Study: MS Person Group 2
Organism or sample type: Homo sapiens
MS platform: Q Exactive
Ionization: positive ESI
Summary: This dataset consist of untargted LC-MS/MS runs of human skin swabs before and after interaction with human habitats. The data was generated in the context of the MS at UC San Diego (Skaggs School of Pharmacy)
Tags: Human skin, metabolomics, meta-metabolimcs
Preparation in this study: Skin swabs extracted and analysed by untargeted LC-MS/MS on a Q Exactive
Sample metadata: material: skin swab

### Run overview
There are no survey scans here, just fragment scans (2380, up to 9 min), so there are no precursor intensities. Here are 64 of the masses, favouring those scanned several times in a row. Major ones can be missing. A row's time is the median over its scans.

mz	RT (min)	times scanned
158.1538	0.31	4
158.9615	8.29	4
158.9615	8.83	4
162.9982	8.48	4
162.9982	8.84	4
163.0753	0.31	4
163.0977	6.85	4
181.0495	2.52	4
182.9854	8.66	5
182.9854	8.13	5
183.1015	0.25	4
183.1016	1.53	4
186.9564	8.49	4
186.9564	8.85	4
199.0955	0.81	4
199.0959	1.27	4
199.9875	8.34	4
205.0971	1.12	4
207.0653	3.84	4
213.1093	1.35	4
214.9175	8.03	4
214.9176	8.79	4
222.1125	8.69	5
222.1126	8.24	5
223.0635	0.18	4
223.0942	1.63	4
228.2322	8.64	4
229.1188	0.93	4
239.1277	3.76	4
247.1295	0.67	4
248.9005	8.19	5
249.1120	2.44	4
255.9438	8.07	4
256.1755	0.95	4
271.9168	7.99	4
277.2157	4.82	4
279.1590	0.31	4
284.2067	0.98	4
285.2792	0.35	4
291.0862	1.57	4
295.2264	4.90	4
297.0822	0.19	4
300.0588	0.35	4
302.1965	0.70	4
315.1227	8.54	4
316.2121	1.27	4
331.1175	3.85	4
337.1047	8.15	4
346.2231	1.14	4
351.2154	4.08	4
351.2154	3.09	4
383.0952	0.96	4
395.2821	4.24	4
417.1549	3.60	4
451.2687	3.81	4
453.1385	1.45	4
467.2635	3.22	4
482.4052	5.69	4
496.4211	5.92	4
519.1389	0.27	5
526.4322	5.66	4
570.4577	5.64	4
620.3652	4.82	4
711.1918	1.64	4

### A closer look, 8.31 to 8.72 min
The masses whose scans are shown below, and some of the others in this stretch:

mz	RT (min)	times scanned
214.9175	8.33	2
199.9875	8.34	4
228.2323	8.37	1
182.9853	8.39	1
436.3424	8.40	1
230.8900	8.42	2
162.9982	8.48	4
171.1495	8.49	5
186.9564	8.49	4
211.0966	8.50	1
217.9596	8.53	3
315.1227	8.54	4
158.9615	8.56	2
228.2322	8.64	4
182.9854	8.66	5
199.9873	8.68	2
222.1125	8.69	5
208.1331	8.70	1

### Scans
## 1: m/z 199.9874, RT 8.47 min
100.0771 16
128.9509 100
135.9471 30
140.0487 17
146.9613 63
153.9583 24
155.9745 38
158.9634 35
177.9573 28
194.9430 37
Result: Likely inorganic or metal-containing ion. Confidence 0.80.

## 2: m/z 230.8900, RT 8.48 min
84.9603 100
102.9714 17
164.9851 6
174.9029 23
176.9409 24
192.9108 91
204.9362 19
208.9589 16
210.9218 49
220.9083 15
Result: Likely inorganic or metal-containing ion. Confidence 0.80.

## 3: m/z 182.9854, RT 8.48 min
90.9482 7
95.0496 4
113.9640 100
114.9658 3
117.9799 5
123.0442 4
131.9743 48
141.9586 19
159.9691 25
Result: Likely inorganic or metal-containing ion. Confidence 0.80.

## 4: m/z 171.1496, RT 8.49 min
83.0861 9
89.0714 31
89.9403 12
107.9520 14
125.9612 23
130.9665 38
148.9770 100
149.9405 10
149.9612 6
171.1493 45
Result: Best ion formula, uncertain: C9H19N2O+. This spectrum alone may not be enough to confirm it. Much of the strong signal is not assigned to this ion.

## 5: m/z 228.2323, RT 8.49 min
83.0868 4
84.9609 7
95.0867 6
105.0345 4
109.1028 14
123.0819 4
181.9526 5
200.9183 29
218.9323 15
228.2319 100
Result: Likely inorganic or metal-containing ion. A better scan would help confirm this. Confidence 0.78.

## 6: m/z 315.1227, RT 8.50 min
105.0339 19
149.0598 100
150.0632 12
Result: Likely Diethylene glycol dibenzoate, O=C(OCCOCCOC(=O)c1ccccc1)c1ccccc1 or a close isomer (C18H18O5, [M+H]+). Confidence 0.89.
Possible structures for C18H18O5 [M+H]+ (probability): Diethylene glycol dibenzoate, O=C(OCCOCCOC(=O)c1ccccc1)c1ccccc1 0.45; not listed 0.55
Annotated peaks: 105.0339 = C7H5O+; 149.0598 = C9H9O2+ loss of C9H10O3

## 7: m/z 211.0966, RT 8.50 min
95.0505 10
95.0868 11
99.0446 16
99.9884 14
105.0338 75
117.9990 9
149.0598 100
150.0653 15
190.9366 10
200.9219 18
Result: [M+H]+ of C11H14O4; best candidate, uncertain: 2-(2-Hydroxyethoxy)ethyl benzoate, O=C(OCCOCCO)c1ccccc1. Confidence 0.66. Class: Benzene and substituted derivatives.
Possible structures for C11H14O4 [M+H]+ (probability): 2-(2-Hydroxyethoxy)ethyl benzoate, O=C(OCCOCCO)c1ccccc1 0.66; not listed 0.34
Annotated peaks: 99.0446 = C5H7O2+ loss of C6H8O2; 105.0338 = C7H5O+ loss of C4H10O3; 149.0598 = C9H9O2+ loss of C2H6O2

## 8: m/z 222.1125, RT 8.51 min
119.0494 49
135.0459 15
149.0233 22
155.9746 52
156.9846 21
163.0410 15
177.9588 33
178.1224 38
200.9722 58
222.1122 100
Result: Best ion formula, uncertain: C12H16NO3+. A better scan would help confirm this. Much of the strong signal is not assigned to this ion.

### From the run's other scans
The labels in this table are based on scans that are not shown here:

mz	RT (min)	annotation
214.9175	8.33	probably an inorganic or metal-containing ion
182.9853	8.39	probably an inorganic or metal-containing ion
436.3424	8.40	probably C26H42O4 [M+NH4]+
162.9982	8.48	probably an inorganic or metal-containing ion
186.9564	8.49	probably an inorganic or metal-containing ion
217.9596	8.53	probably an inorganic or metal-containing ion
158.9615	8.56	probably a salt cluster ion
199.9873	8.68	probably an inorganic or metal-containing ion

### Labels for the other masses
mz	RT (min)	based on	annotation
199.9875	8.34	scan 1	probably an inorganic or metal-containing ion
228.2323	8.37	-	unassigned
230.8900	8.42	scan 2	probably an inorganic or metal-containing ion
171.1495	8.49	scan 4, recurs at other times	tentatively C9H19N2O+ (the spectrum may be mixed) (perhaps background, or a peak's tail)
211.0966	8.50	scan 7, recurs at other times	tentatively 2-(2-Hydroxyethoxy)ethyl benzoate, C11H14O4 [M+H]+, usually a lab contaminant (perhaps background, or a peak's tail)
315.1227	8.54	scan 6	likely Diethylene glycol dibenzoate or an isomer, C18H18O5 [M+H]+, usually a lab contaminant
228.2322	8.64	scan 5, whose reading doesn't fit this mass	unassigned
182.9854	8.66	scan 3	probably an inorganic or metal-containing ion
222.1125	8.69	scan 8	tentatively C12H16NO3+ (the spectrum may be mixed)
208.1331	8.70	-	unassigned